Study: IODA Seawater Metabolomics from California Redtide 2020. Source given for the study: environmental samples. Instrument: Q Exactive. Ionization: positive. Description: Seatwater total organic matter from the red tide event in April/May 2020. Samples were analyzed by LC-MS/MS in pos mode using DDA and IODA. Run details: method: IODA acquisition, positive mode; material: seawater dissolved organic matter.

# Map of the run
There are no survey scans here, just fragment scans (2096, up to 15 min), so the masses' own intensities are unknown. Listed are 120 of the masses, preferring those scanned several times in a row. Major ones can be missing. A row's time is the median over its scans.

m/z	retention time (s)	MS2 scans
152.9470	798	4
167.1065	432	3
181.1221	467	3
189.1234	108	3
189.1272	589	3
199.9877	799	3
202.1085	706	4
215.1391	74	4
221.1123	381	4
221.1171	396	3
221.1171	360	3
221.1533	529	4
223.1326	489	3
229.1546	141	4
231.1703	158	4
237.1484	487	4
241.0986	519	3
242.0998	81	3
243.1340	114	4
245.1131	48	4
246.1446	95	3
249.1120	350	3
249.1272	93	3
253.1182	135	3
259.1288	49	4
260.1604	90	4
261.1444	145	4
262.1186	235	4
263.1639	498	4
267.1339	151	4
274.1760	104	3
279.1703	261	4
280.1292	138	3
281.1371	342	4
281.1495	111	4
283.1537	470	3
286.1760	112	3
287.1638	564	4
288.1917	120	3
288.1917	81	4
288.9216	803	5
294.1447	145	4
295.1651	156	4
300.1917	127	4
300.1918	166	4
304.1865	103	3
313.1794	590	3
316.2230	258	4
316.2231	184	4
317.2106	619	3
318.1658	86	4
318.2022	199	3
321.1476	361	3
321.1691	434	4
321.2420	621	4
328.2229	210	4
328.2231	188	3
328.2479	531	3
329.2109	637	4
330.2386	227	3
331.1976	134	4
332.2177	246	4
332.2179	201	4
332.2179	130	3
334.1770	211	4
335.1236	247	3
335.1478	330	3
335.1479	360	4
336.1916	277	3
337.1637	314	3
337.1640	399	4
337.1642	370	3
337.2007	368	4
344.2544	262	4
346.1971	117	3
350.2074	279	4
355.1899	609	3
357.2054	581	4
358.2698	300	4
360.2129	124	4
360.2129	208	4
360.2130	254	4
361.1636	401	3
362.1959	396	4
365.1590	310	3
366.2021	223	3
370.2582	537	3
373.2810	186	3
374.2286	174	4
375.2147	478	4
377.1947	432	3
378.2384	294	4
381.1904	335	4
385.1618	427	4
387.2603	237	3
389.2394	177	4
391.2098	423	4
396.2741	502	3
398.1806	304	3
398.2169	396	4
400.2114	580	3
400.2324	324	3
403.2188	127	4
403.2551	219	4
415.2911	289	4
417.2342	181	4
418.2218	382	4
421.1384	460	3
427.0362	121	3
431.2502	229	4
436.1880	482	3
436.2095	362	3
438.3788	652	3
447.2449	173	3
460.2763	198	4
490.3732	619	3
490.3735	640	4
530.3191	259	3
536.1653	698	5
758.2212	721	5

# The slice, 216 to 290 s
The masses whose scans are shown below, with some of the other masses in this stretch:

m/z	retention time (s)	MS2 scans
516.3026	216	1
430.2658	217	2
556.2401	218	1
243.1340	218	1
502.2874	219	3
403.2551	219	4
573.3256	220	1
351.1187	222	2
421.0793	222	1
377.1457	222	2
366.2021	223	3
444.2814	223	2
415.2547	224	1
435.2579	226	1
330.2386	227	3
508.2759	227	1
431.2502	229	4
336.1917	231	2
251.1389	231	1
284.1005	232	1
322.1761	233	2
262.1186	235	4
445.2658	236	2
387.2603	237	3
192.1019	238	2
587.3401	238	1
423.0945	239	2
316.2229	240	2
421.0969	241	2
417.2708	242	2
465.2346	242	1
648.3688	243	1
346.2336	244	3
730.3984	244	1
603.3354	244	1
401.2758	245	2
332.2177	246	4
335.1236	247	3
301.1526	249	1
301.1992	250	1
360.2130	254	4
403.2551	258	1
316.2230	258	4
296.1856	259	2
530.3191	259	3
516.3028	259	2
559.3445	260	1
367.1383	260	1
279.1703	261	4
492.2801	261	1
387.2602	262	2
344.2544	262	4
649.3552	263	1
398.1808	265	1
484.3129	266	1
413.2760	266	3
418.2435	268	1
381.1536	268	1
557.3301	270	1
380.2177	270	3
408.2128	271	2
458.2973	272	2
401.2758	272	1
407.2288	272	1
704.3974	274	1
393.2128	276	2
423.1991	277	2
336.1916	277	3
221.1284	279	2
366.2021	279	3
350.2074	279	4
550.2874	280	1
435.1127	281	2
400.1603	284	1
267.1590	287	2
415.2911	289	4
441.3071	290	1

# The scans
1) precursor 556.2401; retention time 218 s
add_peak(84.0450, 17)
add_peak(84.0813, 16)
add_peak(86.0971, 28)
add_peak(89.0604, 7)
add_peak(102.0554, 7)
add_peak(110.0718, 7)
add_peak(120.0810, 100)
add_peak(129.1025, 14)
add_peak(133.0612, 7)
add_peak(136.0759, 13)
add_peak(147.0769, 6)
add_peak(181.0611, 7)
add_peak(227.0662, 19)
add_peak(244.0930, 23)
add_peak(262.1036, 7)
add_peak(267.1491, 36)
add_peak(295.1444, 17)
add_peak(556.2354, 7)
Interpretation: C27H34N5O8+; most likely C27H33N5O8 as [M+H]+. No structure assigned. Class: Polypeptides.

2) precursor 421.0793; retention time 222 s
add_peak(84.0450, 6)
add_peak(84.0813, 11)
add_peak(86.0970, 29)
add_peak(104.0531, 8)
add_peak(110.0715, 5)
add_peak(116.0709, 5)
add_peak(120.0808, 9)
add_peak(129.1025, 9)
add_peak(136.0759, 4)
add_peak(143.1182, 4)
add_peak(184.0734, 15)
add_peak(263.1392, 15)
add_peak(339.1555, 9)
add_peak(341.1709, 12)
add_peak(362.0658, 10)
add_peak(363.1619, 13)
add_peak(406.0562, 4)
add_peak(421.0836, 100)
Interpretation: Fragments with one fitting formula: 129.1025 C6H13N2O+, 120.0808 C8H10N+, 86.0970 C5H12N+, 84.0813 C5H10N+, 84.0450 C4H6NO+. Often a marker: 120.0808 (phenylalanine immonium), 84.0813 (lysine or pipecolate immonium), 84.0450 (glutamate or glutamine fragment); isomers are possible.

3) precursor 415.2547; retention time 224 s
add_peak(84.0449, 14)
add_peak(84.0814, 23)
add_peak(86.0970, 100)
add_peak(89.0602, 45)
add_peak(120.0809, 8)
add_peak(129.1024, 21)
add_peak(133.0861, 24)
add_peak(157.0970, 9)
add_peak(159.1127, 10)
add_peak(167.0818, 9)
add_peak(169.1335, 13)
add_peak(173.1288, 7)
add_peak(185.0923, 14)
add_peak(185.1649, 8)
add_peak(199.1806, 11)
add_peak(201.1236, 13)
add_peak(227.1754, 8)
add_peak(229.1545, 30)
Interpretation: Fragments with one fitting formula: 133.0861 C6H13O3+, 129.1024 C6H13N2O+, 89.0602 C4H9O2+, 86.0970 C5H12N+, 84.0814 C5H10N+. Often a marker: 133.0861 (polyethylene glycol unit), 89.0602 (polyethylene glycol unit), 86.0970 (leucine or isoleucine immonium); isomers are possible. Candidate ion formulas, none certain: C19H35N4O6+ 0.26.

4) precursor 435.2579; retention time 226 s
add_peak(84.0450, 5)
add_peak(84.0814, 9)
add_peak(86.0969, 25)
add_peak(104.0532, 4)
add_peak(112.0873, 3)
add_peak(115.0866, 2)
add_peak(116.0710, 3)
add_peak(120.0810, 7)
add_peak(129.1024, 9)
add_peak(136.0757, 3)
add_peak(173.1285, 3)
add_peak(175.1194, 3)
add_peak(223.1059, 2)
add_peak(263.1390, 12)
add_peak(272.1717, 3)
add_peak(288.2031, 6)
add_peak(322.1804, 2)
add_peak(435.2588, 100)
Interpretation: Fragments with one fitting formula: 129.1024 C6H13N2O+, 120.0810 C8H10N+, 86.0969 C5H12N+, 84.0814 C5H10N+, 84.0450 C4H6NO+. Often a marker: 120.0810 (phenylalanine immonium), 86.0969 (leucine or isoleucine immonium), 84.0814 (lysine or pipecolate immonium); isomers are possible.

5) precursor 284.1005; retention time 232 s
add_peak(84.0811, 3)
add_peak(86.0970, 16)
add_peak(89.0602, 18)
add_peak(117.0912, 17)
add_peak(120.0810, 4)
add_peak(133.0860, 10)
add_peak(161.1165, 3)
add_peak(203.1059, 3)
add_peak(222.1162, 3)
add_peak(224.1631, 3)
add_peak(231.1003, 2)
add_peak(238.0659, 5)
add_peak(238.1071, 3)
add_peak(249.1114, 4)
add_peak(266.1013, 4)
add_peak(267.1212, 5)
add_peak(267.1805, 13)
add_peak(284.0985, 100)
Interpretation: Fragments with one fitting formula: 133.0860 C6H13O3+, 120.0810 C8H10N+, 117.0912 C6H13O2+, 89.0602 C4H9O2+, 86.0970 C5H12N+. Often a marker: 133.0860 (polyethylene glycol unit), 120.0810 (phenylalanine immonium), 89.0602 (polyethylene glycol unit); isomers are possible.

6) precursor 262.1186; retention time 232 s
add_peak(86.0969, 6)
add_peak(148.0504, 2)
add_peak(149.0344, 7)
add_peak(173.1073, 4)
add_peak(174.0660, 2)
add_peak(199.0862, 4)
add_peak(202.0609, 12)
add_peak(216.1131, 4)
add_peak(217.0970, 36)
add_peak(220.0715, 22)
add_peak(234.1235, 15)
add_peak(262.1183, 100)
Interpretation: Neutral formula C13H15N3O3 ([M+H]+); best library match Imazapyr, SMILES CC(C)C1(C)N=C(c2ncccc2C(=O)O)NC1=O.

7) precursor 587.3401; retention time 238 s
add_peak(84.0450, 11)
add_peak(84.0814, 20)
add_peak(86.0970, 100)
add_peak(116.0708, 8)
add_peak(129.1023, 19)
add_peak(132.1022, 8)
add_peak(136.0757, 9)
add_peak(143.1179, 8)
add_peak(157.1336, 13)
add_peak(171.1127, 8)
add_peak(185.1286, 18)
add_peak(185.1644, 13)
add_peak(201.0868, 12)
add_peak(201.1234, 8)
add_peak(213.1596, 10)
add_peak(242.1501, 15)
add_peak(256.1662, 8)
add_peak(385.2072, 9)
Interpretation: Tentative composition C26H47N6O9+.

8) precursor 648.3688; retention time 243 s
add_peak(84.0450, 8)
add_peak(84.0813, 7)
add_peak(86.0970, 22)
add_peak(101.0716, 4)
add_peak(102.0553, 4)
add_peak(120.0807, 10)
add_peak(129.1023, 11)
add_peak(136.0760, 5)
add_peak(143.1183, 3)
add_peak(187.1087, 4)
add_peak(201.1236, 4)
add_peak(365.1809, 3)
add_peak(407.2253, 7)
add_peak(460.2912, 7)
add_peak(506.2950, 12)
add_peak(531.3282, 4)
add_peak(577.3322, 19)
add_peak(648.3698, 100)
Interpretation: Fragments with one fitting formula: 129.1023 C6H13N2O+, 120.0807 C8H10N+, 86.0970 C5H12N+, 84.0813 C5H10N+, 84.0450 C4H6NO+. Often a marker: 120.0807 (phenylalanine immonium), 86.0970 (leucine or isoleucine immonium), 84.0813 (lysine or pipecolate immonium); isomers are possible.

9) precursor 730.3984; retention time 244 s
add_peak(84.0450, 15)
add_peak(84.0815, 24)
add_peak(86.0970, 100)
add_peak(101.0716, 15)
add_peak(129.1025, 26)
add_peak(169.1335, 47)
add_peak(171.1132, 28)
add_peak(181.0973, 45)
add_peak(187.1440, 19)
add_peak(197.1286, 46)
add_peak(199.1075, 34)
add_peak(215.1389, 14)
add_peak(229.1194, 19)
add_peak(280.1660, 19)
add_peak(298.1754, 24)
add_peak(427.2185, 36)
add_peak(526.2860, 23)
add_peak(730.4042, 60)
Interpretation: Fragments with one fitting formula: 171.1132 C8H15N2O2+, 129.1025 C6H13N2O+, 86.0970 C5H12N+, 84.0815 C5H10N+, 84.0450 C4H6NO+. Often a marker: 86.0970 (leucine or isoleucine immonium), 84.0815 (lysine or pipecolate immonium); isomers are possible.

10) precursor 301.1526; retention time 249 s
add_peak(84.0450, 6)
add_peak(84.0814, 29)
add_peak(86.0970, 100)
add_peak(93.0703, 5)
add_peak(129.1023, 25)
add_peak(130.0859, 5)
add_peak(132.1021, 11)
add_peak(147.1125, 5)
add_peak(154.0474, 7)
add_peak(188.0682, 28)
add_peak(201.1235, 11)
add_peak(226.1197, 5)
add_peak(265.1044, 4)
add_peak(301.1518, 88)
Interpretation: C15H22N2NaO3+; most likely C15H22N2O3 as [M+Na]+. No structure assigned. Class: Carboxylic acids and derivatives.

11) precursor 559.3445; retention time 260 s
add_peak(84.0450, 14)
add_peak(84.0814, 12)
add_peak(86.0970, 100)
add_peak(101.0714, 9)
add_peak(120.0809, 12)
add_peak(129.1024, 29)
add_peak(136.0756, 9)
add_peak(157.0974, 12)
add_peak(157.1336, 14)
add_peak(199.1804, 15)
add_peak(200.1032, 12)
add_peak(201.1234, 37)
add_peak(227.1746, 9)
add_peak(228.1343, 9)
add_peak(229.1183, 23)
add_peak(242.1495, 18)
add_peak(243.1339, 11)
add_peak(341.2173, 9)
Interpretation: C25H47N6O8+; most likely C25H46N6O8 as [M+H]+. No structure assigned.

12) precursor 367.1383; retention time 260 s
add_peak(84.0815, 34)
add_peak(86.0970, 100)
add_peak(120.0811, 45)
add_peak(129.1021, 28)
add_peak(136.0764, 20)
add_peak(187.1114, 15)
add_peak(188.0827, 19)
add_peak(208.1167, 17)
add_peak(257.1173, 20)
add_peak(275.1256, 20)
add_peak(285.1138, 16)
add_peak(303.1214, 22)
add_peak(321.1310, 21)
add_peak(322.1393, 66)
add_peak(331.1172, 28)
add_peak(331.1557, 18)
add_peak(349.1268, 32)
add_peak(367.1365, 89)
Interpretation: Precursor loses 2 H2O to 331.1172. Fragments with one fitting formula: 136.0764 C8H10NO+, 120.0811 C8H10N+, 86.0970 C5H12N+, 84.0815 C5H10N+. Often a marker: 136.0764 (tyrosine immonium), 120.0811 (phenylalanine immonium), 86.0970 (leucine or isoleucine immonium); isomers are possible.

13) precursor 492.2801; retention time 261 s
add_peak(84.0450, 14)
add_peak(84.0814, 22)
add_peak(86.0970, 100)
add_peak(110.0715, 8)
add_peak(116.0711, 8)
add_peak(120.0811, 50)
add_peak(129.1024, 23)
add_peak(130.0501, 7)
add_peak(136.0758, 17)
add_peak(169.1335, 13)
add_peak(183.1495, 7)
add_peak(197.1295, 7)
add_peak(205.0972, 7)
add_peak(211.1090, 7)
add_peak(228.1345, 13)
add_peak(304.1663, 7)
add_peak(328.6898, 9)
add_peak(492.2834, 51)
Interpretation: Fragments with one fitting formula: 136.0758 C8H10NO+, 129.1024 C6H13N2O+, 120.0811 C8H10N+, 86.0970 C5H12N+, 84.0814 C5H10N+. Often a marker: 136.0758 (tyrosine immonium), 120.0811 (phenylalanine immonium), 86.0970 (leucine or isoleucine immonium); isomers are possible.

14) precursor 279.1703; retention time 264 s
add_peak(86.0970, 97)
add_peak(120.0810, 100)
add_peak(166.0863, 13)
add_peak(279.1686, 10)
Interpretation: Tentatively H-Leu-Phe-OH, CC(C)CC(N)C(=O)NC(Cc1ccccc1)C(=O)O or a related isomer (C15H22N2O3, [M+H]+). Class: Carboxylic acids and derivatives.

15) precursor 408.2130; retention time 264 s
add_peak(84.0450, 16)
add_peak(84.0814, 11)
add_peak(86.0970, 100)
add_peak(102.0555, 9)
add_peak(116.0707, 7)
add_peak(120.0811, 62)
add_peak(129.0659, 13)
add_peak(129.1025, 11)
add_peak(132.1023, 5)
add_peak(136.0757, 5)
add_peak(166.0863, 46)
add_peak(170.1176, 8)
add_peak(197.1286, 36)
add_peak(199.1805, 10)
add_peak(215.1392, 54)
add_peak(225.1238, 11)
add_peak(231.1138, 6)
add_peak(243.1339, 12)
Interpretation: Tentatively Glu-Ile-Phe, CCC(C)C(NC(=O)C(N)CCC(=O)O)C(=O)NC(Cc1ccccc1)C(=O)O or a related isomer (C20H29N3O6, [M+H]+). Class: Polypeptides.

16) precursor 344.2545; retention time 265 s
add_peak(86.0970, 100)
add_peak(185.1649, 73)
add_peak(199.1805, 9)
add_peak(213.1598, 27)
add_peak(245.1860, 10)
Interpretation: Tentatively Val-Leu-Ile, CCC(C)C(NC(=O)C(CC(C)C)NC(=O)C(N)C(C)C)C(=O)O or a related isomer (C17H33N3O4, [M+H]+). Class: Polypeptides.

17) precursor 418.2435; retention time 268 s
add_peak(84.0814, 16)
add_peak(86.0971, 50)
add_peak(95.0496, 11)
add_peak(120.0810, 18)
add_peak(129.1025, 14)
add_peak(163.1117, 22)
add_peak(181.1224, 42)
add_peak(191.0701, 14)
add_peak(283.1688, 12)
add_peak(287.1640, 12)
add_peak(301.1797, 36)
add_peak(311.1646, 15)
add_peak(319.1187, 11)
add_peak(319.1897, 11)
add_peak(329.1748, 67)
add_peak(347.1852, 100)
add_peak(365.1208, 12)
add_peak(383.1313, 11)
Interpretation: Tentative composition C20H36NO8+. A better scan would help confirm this.

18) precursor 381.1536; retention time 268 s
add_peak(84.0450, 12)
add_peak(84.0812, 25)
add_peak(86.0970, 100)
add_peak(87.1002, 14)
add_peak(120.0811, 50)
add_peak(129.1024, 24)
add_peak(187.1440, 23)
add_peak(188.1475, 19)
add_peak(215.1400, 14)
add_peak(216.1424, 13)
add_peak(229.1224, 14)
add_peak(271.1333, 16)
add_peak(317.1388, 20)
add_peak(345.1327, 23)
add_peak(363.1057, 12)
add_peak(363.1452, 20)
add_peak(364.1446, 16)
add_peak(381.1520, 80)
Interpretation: Precursor loses 2 H2O to 345.1327, CH2O2 + H2O to 317.1388. Fragments with one fitting formula: 129.1024 C6H13N2O+, 120.0811 C8H10N+, 86.0970 C5H12N+, 84.0812 C5H10N+, 84.0450 C4H6NO+. Often a marker: 120.0811 (phenylalanine immonium), 86.0970 (leucine or isoleucine immonium), 84.0812 (lysine or pipecolate immonium); isomers are possible.

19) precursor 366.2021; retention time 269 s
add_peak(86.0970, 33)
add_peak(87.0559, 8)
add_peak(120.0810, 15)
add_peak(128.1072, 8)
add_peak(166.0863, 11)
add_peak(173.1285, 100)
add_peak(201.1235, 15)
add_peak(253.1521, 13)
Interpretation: Tentatively Ser-Leu-Phe, CC(C)CC(NC(=O)C(N)CO)C(=O)NC(Cc1ccccc1)C(=O)O or a related isomer (C18H27N3O5, [M+H]+). Class: Polypeptides.
Structure candidates for C18H27N3O5 [M+H]+, most likely first:
- Ser-Leu-Phe, CC(C)CC(NC(=O)C(N)CO)C(=O)NC(Cc1ccccc1)C(=O)O (26%)
- Ser-Ile-Phe, CCC(C)C(NC(=O)C(N)CO)C(=O)NC(Cc1ccccc1)C(=O)O (7%)
- something else (67%)

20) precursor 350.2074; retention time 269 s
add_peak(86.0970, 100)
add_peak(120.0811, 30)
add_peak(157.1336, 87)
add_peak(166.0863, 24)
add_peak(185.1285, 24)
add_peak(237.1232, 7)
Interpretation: [M+H]+ of C18H27N3O4; probably Ile-Ala-Phe, CCC(C)C(N)C(=O)NC(C)C(=O)NC(Cc1ccccc1)C(=O)O or a near isomer. Class: Polypeptides.

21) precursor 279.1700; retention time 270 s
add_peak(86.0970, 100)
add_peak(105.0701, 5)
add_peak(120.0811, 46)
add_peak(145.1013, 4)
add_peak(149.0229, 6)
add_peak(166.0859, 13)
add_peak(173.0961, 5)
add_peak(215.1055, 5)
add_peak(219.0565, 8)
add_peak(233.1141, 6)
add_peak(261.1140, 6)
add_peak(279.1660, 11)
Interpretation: Tentatively H-Leu-Phe-OH, CC(C)CC(N)C(=O)NC(Cc1ccccc1)C(=O)O or a related isomer (C15H22N2O3, [M+H]+). Class: Carboxylic acids and derivatives.
Structure candidates for C15H22N2O3 [M+H]+, most likely first:
- H-Leu-Phe-OH, CC(C)CC(N)C(=O)NC(Cc1ccccc1)C(=O)O (26%)
- H-Ile-Phe, CCC(C)C(N)C(=O)NC(Cc1ccccc1)C(=O)O (7%)
- something else (67%)

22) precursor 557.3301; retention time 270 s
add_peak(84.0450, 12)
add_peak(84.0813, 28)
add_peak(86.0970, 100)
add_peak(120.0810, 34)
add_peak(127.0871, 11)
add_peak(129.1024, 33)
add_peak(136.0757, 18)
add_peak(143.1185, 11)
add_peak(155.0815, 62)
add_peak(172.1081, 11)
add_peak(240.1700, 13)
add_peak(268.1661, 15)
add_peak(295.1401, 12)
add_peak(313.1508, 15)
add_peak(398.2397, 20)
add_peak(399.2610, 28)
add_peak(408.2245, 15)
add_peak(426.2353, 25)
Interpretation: C25H45N6O8+; most likely C25H44N6O8 as [M+H]+. No structure assigned. A better scan would help confirm this.

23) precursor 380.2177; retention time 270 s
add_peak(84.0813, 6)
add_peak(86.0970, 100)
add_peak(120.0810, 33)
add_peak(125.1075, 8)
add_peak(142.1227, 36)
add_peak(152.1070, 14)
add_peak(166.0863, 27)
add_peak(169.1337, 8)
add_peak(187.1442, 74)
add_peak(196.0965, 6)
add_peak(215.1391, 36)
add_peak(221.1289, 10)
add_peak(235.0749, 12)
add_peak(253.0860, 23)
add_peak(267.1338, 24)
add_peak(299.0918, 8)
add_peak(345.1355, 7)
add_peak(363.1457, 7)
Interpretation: Tentatively Ile-Thr-Phe, CCC(C)C(N)C(=O)NC(C(=O)NC(Cc1ccccc1)C(=O)O)C(C)O or a related isomer (C19H29N3O5, [M+H]+). Class: Polypeptides.

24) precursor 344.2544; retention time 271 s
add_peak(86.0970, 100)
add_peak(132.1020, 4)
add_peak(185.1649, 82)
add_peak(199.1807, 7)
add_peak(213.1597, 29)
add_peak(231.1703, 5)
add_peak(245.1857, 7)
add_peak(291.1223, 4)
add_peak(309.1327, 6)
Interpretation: Tentatively Val-Leu-Ile, CCC(C)C(NC(=O)C(CC(C)C)NC(=O)C(N)C(C)C)C(=O)O or a related isomer (C17H33N3O4, [M+H]+). Class: Polypeptides.

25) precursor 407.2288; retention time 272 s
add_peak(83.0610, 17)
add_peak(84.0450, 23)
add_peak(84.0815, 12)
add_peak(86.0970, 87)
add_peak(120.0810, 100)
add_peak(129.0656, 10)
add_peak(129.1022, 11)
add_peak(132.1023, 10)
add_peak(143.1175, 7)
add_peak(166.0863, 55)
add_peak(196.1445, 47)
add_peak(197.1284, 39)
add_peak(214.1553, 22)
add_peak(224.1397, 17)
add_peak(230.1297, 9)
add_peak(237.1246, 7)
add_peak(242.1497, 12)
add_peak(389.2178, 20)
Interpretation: Precursor loses H2O to 389.2178. Tentatively Gln-Leu-Phe, CC(C)CC(NC(=O)C(N)CCC(N)=O)C(=O)NC(Cc1ccccc1)C(=O)O or a related isomer (C20H30N4O5, [M+H]+). Class: Polypeptides.
Structure candidates for C20H30N4O5 [M+H]+, most likely first:
- Gln-Leu-Phe, CC(C)CC(NC(=O)C(N)CCC(N)=O)C(=O)NC(Cc1ccccc1)C(=O)O (21%)
- Gln-Ile-Phe, CCC(C)C(NC(=O)C(N)CCC(N)=O)C(=O)NC(Cc1ccccc1)C(=O)O (7%)
- something else (72%)

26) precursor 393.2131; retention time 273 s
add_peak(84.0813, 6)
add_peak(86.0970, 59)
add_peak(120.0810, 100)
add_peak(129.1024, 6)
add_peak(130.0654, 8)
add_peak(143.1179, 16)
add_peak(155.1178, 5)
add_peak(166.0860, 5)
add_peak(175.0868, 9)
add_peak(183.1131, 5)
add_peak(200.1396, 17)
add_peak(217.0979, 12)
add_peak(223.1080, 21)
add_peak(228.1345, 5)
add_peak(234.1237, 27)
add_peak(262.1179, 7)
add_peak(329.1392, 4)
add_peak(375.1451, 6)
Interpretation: Tentatively Asn-Phe-Leu, CC(C)CC(NC(=O)C(Cc1ccccc1)NC(=O)C(N)CC(N)=O)C(=O)O or a related isomer (C19H28N4O5, [M+H]+). Class: Polypeptides.
Structure candidates for C19H28N4O5 [M+H]+, most likely first:
- Asn-Phe-Leu, CC(C)CC(NC(=O)C(Cc1ccccc1)NC(=O)C(N)CC(N)=O)C(=O)O (31%)
- Asn-Phe-Ile, CCC(C)C(NC(=O)C(Cc1ccccc1)NC(=O)C(N)CC(N)=O)C(=O)O (9%)
- something else (60%)

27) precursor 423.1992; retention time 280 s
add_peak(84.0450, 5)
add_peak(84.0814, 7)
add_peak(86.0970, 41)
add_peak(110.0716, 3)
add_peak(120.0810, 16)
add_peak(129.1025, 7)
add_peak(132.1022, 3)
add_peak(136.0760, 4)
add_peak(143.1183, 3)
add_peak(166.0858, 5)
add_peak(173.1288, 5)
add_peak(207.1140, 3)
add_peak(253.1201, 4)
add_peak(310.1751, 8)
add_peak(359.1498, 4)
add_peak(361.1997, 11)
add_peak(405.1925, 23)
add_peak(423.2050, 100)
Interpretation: Fragments with one fitting formula: 129.1025 C6H13N2O+, 120.0810 C8H10N+, 86.0970 C5H12N+, 84.0814 C5H10N+, 84.0450 C4H6NO+. Often a marker: 120.0810 (phenylalanine immonium), 86.0970 (leucine or isoleucine immonium), 84.0814 (lysine or pipecolate immonium); isomers are possible.

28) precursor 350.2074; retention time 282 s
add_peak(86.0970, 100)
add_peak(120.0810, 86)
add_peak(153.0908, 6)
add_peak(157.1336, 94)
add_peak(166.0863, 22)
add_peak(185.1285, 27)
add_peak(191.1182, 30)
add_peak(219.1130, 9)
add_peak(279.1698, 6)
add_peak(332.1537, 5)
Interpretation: C18H28N3O4+; most likely C18H27N3O4 as [M+H]+. No structure assigned.
Structure candidates for C18H27N3O4 [M+H]+, most likely first:
- Ala-Phe-Leu, CC(C)CC(NC(=O)C(Cc1ccccc1)NC(=O)C(C)N)C(=O)O (16%)
- Ala-Phe-Ile, CCC(C)C(NC(=O)C(Cc1ccccc1)NC(=O)C(C)N)C(=O)O (12%)
- something else (72%)

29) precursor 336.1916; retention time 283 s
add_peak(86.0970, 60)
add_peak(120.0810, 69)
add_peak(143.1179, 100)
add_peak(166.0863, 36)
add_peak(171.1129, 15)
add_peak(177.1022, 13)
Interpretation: Tentatively Gly-Leu-Phe, CC(C)CC(NC(=O)CN)C(=O)NC(Cc1ccccc1)C(=O)O or a related isomer (C17H25N3O4, [M+H]+).
Structure candidates for C17H25N3O4 [M+H]+, most likely first:
- Gly-Leu-Phe, CC(C)CC(NC(=O)CN)C(=O)NC(Cc1ccccc1)C(=O)O (29%)
- Gly-Phe-Leu, CC(C)CC(NC(=O)C(Cc1ccccc1)NC(=O)CN)C(=O)O (5%)
- Gly-Phe-Ile, CCC(C)C(NC(=O)C(Cc1ccccc1)NC(=O)CN)C(=O)O (5%)
- Gly-Ile-Phe, CCC(C)C(NC(=O)CN)C(=O)NC(Cc1ccccc1)C(=O)O (5%)
- something else (56%)

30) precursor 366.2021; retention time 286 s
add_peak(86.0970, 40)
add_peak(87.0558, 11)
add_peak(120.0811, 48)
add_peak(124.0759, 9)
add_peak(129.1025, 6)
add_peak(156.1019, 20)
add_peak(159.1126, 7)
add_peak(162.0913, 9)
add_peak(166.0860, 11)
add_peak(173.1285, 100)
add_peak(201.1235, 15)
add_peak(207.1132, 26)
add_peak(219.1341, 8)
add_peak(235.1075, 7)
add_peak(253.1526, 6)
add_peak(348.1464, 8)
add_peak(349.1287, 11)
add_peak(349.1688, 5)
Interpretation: Tentatively Leu-Ser-Phe, CC(C)CC(N)C(=O)NC(CO)C(=O)NC(Cc1ccccc1)C(=O)O or a related isomer (C18H27N3O5, [M+H]+). Class: Polypeptides.

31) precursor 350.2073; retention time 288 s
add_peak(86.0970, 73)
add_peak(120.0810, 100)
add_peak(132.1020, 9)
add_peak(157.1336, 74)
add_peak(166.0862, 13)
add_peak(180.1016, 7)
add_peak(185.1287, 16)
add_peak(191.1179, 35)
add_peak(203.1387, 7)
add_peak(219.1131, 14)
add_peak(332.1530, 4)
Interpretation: C18H28N3O4+; most likely C18H27N3O4 as [M+H]+. No structure assigned.
Structure candidates for C18H27N3O4 [M+H]+, most likely first:
- Ala-Phe-Leu, CC(C)CC(NC(=O)C(Cc1ccccc1)NC(=O)C(C)N)C(=O)O (16%)
- Ala-Phe-Ile, CCC(C)C(NC(=O)C(Cc1ccccc1)NC(=O)C(C)N)C(=O)O (12%)
- something else (72%)

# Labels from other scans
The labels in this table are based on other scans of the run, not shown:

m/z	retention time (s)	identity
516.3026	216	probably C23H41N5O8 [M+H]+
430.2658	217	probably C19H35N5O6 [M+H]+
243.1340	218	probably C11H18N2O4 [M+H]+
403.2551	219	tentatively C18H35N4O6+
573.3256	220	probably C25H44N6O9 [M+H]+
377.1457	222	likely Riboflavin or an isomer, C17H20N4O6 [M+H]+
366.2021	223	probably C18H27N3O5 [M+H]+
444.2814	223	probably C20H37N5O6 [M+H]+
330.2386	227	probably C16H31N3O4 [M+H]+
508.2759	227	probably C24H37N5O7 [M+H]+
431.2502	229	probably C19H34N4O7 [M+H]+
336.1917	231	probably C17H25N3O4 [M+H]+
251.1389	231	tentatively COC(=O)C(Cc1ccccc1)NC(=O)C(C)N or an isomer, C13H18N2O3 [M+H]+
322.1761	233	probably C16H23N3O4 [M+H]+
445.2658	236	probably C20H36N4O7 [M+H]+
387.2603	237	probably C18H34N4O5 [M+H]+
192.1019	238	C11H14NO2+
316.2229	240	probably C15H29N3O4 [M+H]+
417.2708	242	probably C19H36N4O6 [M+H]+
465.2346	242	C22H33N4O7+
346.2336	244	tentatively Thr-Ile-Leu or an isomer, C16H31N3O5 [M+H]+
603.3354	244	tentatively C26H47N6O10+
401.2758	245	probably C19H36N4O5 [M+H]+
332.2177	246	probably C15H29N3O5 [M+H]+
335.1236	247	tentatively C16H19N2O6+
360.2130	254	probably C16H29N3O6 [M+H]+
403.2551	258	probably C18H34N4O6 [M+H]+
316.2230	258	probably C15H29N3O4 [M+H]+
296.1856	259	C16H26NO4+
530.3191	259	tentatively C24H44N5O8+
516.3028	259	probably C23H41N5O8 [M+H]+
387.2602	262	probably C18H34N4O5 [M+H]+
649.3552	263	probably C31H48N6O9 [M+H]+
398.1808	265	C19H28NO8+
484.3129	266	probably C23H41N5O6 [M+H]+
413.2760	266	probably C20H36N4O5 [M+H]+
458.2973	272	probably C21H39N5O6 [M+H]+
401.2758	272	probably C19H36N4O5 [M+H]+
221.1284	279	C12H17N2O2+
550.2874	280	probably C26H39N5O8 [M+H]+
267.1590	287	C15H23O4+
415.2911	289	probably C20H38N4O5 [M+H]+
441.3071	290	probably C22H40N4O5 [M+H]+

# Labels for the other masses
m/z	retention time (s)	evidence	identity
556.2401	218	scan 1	probably C27H33N5O8 [M+H]+
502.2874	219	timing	probably [2M+NH4]+ of the molecule that gives 243.1340 (C11H18N2O4)
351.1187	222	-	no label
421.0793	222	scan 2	no label
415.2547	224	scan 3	no label
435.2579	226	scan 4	no label
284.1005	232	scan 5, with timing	probably [M+Na]+ of the molecule that gives 262.1186 (putatively Imazapyr)
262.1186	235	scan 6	putatively Imazapyr, C13H15N3O3 [M+H]+
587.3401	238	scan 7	tentatively C26H47N6O9+
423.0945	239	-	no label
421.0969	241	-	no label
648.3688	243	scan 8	no label
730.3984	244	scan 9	no label
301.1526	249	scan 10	probably C15H22N2O3 [M+Na]+
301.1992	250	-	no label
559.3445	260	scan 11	probably C25H46N6O8 [M+H]+
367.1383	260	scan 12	no label
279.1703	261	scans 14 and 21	tentatively H-Leu-Phe-OH or an isomer, C15H22N2O3 [M+H]+
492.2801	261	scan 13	no label
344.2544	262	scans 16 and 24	tentatively Val-Leu-Ile or an isomer, C17H33N3O4 [M+H]+
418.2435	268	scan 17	tentatively C20H36NO8+
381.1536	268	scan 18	no label
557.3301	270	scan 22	probably C25H44N6O8 [M+H]+
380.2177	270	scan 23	tentatively Ile-Thr-Phe or an isomer, C19H29N3O5 [M+H]+
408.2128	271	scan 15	tentatively Glu-Ile-Phe or an isomer, C20H29N3O6 [M+H]+
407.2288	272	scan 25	tentatively Gln-Leu-Phe or an isomer, C20H30N4O5 [M+H]+
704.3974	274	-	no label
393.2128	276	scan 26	tentatively Asn-Phe-Leu or an isomer, C19H28N4O5 [M+H]+
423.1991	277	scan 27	no label
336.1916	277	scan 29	tentatively Gly-Leu-Phe or an isomer, C17H25N3O4 [M+H]+
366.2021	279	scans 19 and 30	tentatively Ser-Leu-Phe or an isomer, C18H27N3O5 [M+H]+
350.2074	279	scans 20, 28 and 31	likely Ile-Ala-Phe or an isomer, C18H27N3O4 [M+H]+
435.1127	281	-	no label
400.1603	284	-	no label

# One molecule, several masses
- At 218 s, 2 masses probably come from one molecule, C11H18N2O4: 243.1340 [M+H]+ and 502.2874 [2M+NH4]+.
- At 235 s, 2 masses probably come from one molecule, putatively Imazapyr (C13H15N3O3): 262.1186 [M+H]+ and 284.1005 [M+Na]+.